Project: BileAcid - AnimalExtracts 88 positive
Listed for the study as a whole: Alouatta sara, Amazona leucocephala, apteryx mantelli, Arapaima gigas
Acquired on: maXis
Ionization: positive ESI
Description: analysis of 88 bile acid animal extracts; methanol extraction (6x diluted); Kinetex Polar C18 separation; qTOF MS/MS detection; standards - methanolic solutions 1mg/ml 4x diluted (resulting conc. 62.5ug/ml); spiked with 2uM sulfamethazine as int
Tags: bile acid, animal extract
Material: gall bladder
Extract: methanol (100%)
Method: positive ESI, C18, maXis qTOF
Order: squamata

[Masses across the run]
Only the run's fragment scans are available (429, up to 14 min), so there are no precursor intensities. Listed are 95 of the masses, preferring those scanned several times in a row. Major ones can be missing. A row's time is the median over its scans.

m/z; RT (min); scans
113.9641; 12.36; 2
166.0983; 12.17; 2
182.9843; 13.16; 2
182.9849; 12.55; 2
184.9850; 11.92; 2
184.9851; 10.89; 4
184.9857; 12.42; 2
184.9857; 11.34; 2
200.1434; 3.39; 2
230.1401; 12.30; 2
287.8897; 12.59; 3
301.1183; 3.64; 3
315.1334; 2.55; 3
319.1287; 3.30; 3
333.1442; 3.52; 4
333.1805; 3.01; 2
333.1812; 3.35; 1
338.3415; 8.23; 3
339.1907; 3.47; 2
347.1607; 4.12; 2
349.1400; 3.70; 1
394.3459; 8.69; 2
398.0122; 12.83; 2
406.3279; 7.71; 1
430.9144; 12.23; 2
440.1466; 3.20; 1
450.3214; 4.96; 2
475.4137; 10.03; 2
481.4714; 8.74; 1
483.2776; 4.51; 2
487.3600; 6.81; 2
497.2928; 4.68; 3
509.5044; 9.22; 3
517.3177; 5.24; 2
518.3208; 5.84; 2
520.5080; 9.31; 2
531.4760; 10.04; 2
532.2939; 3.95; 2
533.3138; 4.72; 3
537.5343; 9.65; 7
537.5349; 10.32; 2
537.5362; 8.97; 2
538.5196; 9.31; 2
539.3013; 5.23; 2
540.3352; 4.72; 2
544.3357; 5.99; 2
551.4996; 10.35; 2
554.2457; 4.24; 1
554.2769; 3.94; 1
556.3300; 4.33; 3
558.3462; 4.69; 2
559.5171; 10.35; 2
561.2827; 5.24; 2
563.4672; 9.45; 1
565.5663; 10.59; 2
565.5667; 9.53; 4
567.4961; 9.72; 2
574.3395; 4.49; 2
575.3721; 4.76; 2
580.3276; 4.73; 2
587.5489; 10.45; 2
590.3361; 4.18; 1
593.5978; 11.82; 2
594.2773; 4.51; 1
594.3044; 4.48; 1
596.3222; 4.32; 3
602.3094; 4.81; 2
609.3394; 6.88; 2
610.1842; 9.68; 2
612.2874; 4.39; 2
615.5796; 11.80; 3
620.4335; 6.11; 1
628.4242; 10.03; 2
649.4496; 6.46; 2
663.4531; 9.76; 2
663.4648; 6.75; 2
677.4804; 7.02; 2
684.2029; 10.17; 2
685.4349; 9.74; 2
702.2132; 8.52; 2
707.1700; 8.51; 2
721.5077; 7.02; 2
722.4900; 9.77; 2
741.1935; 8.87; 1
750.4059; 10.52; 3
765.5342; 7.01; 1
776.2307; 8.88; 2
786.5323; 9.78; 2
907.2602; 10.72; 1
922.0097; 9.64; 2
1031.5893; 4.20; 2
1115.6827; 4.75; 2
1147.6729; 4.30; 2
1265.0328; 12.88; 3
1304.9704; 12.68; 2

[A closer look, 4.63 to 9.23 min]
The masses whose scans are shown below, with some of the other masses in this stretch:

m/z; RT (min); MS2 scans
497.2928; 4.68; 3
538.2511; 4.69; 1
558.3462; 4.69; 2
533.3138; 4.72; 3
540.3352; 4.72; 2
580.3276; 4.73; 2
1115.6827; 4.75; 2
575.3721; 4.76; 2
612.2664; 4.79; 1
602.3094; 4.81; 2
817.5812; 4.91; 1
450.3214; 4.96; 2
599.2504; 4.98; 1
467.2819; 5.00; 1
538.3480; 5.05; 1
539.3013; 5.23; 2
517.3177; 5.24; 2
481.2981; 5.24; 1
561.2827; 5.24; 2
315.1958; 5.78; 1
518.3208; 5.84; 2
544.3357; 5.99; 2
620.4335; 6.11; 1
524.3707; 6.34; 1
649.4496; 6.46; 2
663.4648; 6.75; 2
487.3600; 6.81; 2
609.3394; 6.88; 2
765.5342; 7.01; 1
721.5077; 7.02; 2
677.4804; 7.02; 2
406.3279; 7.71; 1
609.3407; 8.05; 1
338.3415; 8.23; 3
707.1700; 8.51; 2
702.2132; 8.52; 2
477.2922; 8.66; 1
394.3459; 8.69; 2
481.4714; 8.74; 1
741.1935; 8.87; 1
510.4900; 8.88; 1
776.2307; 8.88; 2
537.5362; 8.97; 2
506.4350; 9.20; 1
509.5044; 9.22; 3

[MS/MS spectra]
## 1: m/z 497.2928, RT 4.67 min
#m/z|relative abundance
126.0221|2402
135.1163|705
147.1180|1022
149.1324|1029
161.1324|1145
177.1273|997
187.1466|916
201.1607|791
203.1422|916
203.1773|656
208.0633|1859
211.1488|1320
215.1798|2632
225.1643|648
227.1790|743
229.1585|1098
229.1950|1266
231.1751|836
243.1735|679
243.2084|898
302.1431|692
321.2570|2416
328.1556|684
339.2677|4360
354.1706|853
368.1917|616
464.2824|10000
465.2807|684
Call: Composition C27H45O6S+; not identified further. A better scan would help confirm this.

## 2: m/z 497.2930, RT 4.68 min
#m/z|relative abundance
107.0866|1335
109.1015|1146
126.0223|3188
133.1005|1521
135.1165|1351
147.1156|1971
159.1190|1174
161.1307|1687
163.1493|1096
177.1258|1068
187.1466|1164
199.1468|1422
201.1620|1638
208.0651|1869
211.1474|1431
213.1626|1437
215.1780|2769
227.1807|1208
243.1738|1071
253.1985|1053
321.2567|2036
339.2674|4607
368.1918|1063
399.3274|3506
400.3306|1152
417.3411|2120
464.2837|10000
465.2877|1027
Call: Composition C27H45O6S+; not identified further. A better scan would help confirm this.

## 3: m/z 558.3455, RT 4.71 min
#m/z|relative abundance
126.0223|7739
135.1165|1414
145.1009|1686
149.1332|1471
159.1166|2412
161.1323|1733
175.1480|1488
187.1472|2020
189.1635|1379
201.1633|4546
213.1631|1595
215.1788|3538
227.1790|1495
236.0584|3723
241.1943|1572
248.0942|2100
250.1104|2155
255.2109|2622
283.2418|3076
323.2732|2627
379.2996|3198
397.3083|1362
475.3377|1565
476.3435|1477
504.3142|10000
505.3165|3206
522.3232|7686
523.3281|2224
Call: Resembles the [M+H-H2O]+ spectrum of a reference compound (CC(CCC(O)C(C)C(=O)NCCS(=O)(=O)O)C1CCC2C3C(O)CC4CC(O)CCC4(C)C3CC(O)C12C, m/z 556.3303); the precursor differs by +H2. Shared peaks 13, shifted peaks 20. Ion formula C29H52NO7S+. Suggests two more hydrogens (a reduced form). The scaffold is a hypothesis.
Peak assignments: 522.3232 = C29H48NO5S+ (2 H2O lost); 504.3142 = C29H46NO4S+ (3 H2O lost); 397.3083 = C27H41O2+; 379.2996 = C27H39O+; 283.2418 = C21H31+; 255.2109 = C19H27+; 250.1104 = C10H20NO4S+; 248.0942 = C10H18NO4S+; 241.1943 = C18H25+; 236.0584 = C8H14NO5S+; 227.1790 = C17H23+; 215.1788 = C16H23+; 213.1631 = C16H21+; 201.1633 = C15H21+; 189.1635 = C14H21+; 187.1472 = C14H19+; 175.1480 = C13H19+; 161.1323 = C12H17+; 159.1166 = C12H15+; 149.1332 = C11H17+; 145.1009 = C11H13+; 135.1165 = C10H15+; 126.0223 = C2H8NO3S+

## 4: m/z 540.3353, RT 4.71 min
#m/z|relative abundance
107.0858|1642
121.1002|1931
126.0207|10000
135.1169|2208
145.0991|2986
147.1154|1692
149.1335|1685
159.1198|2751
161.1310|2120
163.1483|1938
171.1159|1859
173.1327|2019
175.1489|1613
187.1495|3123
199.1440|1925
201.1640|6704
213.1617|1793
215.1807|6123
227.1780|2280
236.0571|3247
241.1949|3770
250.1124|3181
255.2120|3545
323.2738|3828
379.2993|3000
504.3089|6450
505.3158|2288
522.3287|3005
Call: Composition C29H50NO6S+; not identified further. This ion alone may not settle the call.

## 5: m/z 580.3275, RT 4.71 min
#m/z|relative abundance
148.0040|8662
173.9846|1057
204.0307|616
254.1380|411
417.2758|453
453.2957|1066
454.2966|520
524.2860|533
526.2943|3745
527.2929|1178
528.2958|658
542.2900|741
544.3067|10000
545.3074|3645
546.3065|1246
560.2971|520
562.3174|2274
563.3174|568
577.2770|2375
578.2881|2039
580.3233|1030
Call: Likely formula C29H51NO7S ([M+Na]+, ion C29H51NNaO7S+). Likely class: Steroids and steroid derivatives.
Peak assignments: 580.3233 = precursor; 562.3174 = C29H49NNaO6S+ (H2O lost); 254.1380 = C13H20NO4+; 204.0307 = C5H11NNaO4S+; 173.9846 = C5H4NO4S+; 148.0040 = C2H7NNaO3S+

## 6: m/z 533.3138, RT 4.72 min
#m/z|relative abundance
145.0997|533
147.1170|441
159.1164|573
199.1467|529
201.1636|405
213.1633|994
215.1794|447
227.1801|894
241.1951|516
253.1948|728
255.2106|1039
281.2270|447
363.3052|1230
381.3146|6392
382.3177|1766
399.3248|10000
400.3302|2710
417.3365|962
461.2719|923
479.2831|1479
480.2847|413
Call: Composition C27H49O8S+; not identified further. A better scan would help confirm this. Much of the strong signal is not assigned to this ion.

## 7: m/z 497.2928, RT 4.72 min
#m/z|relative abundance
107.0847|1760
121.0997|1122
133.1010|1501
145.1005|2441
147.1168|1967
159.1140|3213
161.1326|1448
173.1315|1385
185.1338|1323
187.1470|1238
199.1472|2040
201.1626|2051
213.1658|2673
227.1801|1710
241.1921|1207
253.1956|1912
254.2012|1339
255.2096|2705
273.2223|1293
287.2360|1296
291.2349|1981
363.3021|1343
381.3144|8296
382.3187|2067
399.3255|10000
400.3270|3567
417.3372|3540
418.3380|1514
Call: [M+H-2H2O]+ of C27H48O8S: 5b-Cyprinol sulfate, CC(CCCC(CO)COS(=O)(=O)O)C1CCC2C3C(O)CC4CC(O)CCC4(C)C3CC(O)C12C, or an isomer much like it.
Peak assignments: 417.3372 = C27H45O3+ (SO3 lost); 399.3255 = C27H43O2+ (H2O4S lost); 291.2349 = C16H35O2S+; 287.2360 = C20H31O+; 273.2223 = C19H29O+; 255.2096 = C19H27+; 253.1956 = C19H25+; 227.1801 = C17H23+; 199.1472 = C15H19+; 187.1470 = C14H19+; 173.1315 = C13H17+; 161.1326 = C12H17+; 147.1168 = C11H15+; 145.1005 = C11H13+; 133.1010 = C10H13+; 107.0847 = C8H11+
Candidates for C27H48O8S [M+H-2H2O]+, with the chance of each: 0.07 CC(CCCC(C)(O)COS(=O)(=O)O)C1CCC2C3C(O)CC4CC(O)CCC4(C)C3CC(O)C12C; 0.07 5b-Cyprinol sulfate, CC(CCCC(CO)COS(=O)(=O)O)C1CCC2C3C(O)CC4CC(O)CCC4(C)C3CC(O)C12C; 0.86 something else

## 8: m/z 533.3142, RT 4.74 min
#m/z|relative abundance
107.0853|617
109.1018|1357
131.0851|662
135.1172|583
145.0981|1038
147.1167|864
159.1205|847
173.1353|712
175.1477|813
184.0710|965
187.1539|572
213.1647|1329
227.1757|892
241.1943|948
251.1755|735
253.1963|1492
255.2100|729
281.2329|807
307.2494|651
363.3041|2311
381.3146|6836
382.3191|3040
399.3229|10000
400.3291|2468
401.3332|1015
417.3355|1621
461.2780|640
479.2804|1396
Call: Composition C27H49O8S+; not identified further. A better scan would help confirm this. Much of the strong signal is not assigned to this ion.

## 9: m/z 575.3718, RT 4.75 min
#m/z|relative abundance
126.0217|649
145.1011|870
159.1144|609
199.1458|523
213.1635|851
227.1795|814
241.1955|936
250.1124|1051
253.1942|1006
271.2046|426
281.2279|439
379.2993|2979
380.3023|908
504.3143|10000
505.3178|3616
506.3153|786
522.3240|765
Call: Appears at about the same time as scan 5, and the two masses fit one molecule, C29H51NO7S, as [M+Na]+ there and [M+NH4]+ here. The ion is then C29H55N2O7S+.
Peak assignments: 522.3240 = C29H48NO5S+ (2 H2O + NH3 lost); 506.3153 = C25H48NO7S+ (C4H7N lost); 504.3143 = C29H46NO4S+; 271.2046 = C19H27O+; 253.1942 = C19H25+; 250.1124 = C13H18N2OS+•; 241.1955 = C18H25+; 227.1795 = C17H23+; 213.1635 = C16H21+; 145.1011 = C11H13+; 126.0217 = C2H8NO3S+
Candidates for C29H51NO7S [M+NH4]+, with the chance of each: 0.47 CC(CCCC(C)C1CCC2C3C(O)CC4CC(O)CCC4(C)C3CC(O)C12C)C(=O)NCCS(=O)(=O)O; 0.53 something else

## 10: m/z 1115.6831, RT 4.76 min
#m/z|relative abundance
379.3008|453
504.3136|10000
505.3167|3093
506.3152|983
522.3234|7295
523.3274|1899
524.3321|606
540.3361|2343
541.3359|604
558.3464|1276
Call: Composition C58H103N2O14S2+; not identified further.

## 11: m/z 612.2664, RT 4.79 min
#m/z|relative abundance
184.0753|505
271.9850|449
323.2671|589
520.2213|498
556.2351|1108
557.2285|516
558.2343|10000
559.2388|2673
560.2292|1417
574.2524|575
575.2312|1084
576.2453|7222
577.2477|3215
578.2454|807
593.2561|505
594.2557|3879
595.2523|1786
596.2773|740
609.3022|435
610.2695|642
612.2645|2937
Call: Ion C33H37F3N3O5+; neutral C33H36F3N3O5, RDBE 16; structure open.
Peak assignments: 612.2645 = precursor; 594.2557 = C33H35F3N3O4+ (H2O lost); 578.2454 = C32H34F2N3O5+ (CH3F lost); 576.2453 = C33H33F3N3O3+ (2 H2O lost); 560.2292 = C33H31F3N2O3+•; 558.2343 = C33H31F3N3O2+ (3 H2O lost); 184.0753 = C12H10NO+

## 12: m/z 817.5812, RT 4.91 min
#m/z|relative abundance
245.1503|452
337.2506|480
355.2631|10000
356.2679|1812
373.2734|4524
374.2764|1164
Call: Composition C48H81O10+; not identified further.
Peak assignments: 373.2734 = C24H37O3+; 355.2631 = C24H35O2+

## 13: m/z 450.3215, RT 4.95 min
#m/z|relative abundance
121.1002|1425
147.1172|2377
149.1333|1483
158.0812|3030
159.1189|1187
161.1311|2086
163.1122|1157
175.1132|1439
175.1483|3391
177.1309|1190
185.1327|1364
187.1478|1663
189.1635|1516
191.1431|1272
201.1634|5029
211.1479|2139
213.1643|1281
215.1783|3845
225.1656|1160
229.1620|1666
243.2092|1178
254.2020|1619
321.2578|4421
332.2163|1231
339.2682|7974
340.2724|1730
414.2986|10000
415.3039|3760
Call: [M+H]+ of C26H43NO5, probably Glycoursodeoxycholic acid, CC(CCC(=O)NCC(=O)O)C1CCC2C3C(O)CC4CC(O)CCC4(C)C3CCC12C.
Peak assignments: 414.2986 = C26H40NO3+ (2 H2O lost); 339.2682 = C24H35O+; 321.2578 = C24H33+; 254.2020 = C19H26+•; 215.1783 = C16H23+; 213.1643 = C16H21+; 211.1479 = C16H19+; 201.1634 = C15H21+; 191.1431 = C13H19O+; 189.1635 = C14H21+; 187.1478 = C14H19+; 185.1327 = C14H17+; 175.1483 = C13H19+; 163.1122 = C11H15O+; 158.0812 = C7H12NO3+; 149.1333 = C11H17+; 147.1172 = C11H15+; 121.1002 = C9H13+
Candidates for C26H43NO5 [M+H]+, with the chance of each: 0.83 Glycoursodeoxycholic acid, CC(CCC(=O)NCC(=O)O)C1CCC2C3C(O)CC4CC(O)CCC4(C)C3CCC12C; 0.03 glycodeoxycholic acid, CC(CCC(=O)NCC(=O)O)C1CCC2C3CCC4CC(O)CCC4(C)C3CC(O)C12C; 0.14 something else

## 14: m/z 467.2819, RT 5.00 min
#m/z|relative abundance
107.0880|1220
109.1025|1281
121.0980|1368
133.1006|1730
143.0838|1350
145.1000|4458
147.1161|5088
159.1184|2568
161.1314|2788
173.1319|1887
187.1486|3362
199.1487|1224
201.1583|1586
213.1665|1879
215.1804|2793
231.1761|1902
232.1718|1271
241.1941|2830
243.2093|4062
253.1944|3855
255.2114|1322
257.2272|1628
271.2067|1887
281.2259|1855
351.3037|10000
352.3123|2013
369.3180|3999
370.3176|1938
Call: Best ion formula, uncertain: C26H43O5S+. This ion alone may not settle the call.

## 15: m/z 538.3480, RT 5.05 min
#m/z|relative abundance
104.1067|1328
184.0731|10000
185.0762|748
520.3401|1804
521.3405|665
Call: Likely formula C26H52NO8P ([M+H]+, ion C26H53NO8P+).
Peak assignments: 520.3401 = C26H51NO7P+ (H2O lost); 184.0731 = C5H15NO4P+; 104.1067 = C5H14NO+

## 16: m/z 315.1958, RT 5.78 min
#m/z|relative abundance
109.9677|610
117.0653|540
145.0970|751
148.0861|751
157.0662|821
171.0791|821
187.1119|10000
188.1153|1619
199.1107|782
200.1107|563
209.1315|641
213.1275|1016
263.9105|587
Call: Best ion formula, uncertain: C20H27O3+. The call may need more than this one scan.
Peak assignments: 213.1275 = C15H17O+; 209.1315 = C16H17+; 199.1107 = C14H15O+; 187.1119 = C13H15O+
Candidates for C20H28O4 [M+H-H2O]+, with the chance of each: 0.31 CC(C)(O)c1ccc2c(c1)C(O)CC1C(C)(C(=O)O)CCCC21C; 0.05 CC(C)(O)c1ccc2c(c1)CCC1C(C)(C(=O)O)CCC(O)C21C; 0.64 something else

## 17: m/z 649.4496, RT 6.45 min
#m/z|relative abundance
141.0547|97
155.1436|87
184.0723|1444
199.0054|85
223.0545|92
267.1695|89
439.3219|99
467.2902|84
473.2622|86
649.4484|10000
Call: By mass alone: 155.1436 C10H19O+, 141.0547 C7H9O3+.

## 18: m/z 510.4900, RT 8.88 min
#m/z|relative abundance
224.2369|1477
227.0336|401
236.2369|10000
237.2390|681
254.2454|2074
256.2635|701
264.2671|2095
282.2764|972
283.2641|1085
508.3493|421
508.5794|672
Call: Likely the lipid Cer 32:1;O2 (C32H63NO3, [M+H]+).
Peak assignments: 283.2641 = C18H35O2+; 264.2671 = C18H34N+; 256.2635 = C16H34NO+; 236.2369 = C16H30N+; 224.2369 = C15H30N+

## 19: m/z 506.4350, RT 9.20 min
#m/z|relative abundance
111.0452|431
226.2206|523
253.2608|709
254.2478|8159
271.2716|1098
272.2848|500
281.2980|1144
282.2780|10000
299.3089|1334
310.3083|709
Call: Candidate ion formulas, none certain: C35H56NO+ 0.53. Assuming C35H56NO+: assigned product ions: 282.2780 C18H36NO+, 254.2478 C16H32NO+.

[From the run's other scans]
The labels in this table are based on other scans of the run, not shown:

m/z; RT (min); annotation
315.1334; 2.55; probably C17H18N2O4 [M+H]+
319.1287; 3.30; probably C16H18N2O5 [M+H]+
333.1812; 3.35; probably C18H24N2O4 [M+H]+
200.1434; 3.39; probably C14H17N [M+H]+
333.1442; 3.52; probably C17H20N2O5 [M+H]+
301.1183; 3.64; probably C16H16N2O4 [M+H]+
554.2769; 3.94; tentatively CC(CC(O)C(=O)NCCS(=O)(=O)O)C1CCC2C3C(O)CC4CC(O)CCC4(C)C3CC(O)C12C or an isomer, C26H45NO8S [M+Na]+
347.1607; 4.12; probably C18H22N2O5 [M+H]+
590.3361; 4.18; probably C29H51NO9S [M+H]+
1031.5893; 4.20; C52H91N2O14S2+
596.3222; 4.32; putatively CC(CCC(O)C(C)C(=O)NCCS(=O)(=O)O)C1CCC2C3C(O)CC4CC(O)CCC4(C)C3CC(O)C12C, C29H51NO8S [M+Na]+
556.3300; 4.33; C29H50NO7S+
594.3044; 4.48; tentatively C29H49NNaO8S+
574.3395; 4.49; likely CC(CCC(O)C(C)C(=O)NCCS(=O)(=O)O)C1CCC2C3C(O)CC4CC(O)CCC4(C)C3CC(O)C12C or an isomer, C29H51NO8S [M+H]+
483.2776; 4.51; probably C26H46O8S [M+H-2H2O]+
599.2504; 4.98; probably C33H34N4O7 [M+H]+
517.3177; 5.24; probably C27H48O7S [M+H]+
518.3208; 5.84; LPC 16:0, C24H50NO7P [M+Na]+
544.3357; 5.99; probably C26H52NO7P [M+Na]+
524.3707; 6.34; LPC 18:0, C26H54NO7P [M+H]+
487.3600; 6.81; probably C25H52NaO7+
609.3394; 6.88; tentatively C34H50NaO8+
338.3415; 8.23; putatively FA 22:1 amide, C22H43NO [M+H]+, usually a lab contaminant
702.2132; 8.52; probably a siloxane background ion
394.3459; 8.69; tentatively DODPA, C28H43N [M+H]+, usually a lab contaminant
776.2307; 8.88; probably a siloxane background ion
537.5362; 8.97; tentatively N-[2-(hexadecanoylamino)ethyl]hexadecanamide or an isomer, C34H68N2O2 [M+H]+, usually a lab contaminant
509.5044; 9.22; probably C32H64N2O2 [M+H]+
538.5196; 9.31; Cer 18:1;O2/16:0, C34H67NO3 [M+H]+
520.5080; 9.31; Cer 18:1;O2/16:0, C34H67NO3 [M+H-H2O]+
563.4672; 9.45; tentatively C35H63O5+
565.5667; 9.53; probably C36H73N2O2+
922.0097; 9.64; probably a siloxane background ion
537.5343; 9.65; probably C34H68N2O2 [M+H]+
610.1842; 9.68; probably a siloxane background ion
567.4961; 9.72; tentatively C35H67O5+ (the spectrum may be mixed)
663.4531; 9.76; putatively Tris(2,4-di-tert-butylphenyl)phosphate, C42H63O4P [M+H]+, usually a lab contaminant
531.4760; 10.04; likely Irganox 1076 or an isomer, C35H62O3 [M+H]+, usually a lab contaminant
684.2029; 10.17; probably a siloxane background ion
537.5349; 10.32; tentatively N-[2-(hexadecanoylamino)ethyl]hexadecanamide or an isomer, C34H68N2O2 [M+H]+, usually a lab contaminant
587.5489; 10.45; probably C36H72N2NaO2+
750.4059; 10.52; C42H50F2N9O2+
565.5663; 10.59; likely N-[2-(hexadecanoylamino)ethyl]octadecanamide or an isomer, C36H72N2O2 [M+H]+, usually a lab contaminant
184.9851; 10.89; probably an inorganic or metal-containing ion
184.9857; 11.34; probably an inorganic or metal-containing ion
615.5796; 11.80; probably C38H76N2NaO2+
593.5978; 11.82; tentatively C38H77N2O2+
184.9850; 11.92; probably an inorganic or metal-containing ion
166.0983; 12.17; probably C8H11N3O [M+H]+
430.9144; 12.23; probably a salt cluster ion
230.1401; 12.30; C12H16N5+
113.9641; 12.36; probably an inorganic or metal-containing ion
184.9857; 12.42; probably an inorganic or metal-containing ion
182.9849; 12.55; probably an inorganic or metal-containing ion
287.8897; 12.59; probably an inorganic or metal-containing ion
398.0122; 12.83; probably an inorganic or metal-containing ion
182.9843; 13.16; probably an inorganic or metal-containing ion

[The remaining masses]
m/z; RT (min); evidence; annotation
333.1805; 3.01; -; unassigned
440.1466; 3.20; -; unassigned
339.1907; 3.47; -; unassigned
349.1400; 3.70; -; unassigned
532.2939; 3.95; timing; probably [M+H]+ of the molecule that gives 554.2769 (C26H45NO8S)
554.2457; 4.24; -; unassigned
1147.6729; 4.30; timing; probably [2M+H]+ of the molecule that gives 596.3222 (C29H51NO8S)
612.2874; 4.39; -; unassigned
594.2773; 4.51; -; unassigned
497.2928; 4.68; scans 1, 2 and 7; 5b-Cyprinol sulfate or an isomer, C27H48O8S [M+H-2H2O]+
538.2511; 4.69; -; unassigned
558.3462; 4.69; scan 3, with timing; probably [M+H]+ of the molecule that gives 575.3721 (C29H51NO7S)
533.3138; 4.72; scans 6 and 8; probably C27H49O8S+ (the spectrum may be mixed)
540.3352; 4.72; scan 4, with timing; probably [M+H-H2O]+ of the molecule that gives 575.3721 (C29H51NO7S)
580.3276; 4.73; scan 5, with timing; probably [M+Na]+ of the molecule that gives 575.3721 (C29H51NO7S)
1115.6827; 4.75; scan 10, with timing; probably [2M+H]+ of the molecule that gives 575.3721 (C29H51NO7S)
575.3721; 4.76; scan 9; probably C29H51NO7S [M+NH4]+
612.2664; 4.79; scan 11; C33H37F3N3O5+
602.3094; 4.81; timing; probably [M+2Na-H]+ of the molecule that gives 575.3721 (C29H51NO7S)
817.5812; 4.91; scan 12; C48H81O10+
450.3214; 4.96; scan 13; likely Glycoursodeoxycholic acid, C26H43NO5 [M+H]+
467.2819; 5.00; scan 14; tentatively C26H43O5S+
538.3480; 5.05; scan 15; probably C26H52NO8P [M+H]+
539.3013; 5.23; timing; probably [M+Na]+ of the molecule that gives 517.3177 (C27H48O7S)
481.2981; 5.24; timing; probably [M+H-2H2O]+ of the molecule that gives 517.3177 (C27H48O7S)
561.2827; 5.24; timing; probably [M+2Na-H]+ of the molecule that gives 517.3177 (C27H48O7S)
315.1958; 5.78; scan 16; tentatively C20H27O3+
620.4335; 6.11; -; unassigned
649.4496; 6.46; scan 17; unassigned
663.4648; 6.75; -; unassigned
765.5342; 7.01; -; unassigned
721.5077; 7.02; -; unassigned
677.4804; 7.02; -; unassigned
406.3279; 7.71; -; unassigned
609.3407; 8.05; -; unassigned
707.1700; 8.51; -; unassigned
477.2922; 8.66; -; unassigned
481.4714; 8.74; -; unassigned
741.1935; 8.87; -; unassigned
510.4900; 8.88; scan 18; likely Cer 32:1;O2, C32H63NO3 [M+H]+
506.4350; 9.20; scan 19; unassigned
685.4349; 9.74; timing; probably [M+Na]+ of the molecule that gives 663.4531 (putatively Tris(2,4-di-tert-butylphenyl)phosphate), usually a lab contaminant
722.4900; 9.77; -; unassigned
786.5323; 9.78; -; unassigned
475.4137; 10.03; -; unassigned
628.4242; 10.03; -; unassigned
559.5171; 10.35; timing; probably [M+Na]+ of the molecule that gives 537.5349 (tentatively N-[2-(hexadecanoylamino)ethyl]hexadecanamide or an isomer), usually a lab contaminant
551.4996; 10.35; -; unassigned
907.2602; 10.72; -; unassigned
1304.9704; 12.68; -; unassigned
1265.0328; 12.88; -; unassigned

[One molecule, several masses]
- At 3.94 min, 2 masses probably come from one molecule, tentatively CC(CC(O)C(=O)NCCS(=O)(=O)O)C1CCC2C3C(O)CC4CC(O)CCC4(C)C3CC(O)C12C or an isomer (C26H45NO8S): 554.2769 [M+Na]+ and 532.2939 [M+H]+.
- At 4.32 min, 2 masses probably come from one molecule, putatively CC(CCC(O)C(C)C(=O)NCCS(=O)(=O)O)C1CCC2C3C(O)CC4CC(O)CCC4(C)C3CC(O)C12C (C29H51NO8S): 596.3222 [M+Na]+ and 1147.6729 [2M+H]+.
- At 4.76 min, 6 masses probably come from one molecule, C29H51NO7S: 575.3721 [M+NH4]+, 558.3462 [M+H]+, 580.3276 [M+Na]+, 540.3352 [M+H-H2O]+, 602.3094 [M+2Na-H]+ and 1115.6827 [2M+H]+.
- At 5.24 min, 4 masses probably come from one molecule, C27H48O7S: 517.3177 [M+H]+, 539.3013 [M+Na]+, 481.2981 [M+H-2H2O]+ and 561.2827 [M+2Na-H]+.
- At 9.76 min, 2 masses probably come from one molecule, putatively Tris(2,4-di-tert-butylphenyl)phosphate (C42H63O4P), usually a lab contaminant: 663.4531 [M+H]+ and 685.4349 [M+Na]+.
- At 10.32 min, 2 masses probably come from one molecule, tentatively N-[2-(hexadecanoylamino)ethyl]hexadecanamide or an isomer (C34H68N2O2), usually a lab contaminant: 537.5349 [M+H]+ and 559.5171 [M+Na]+.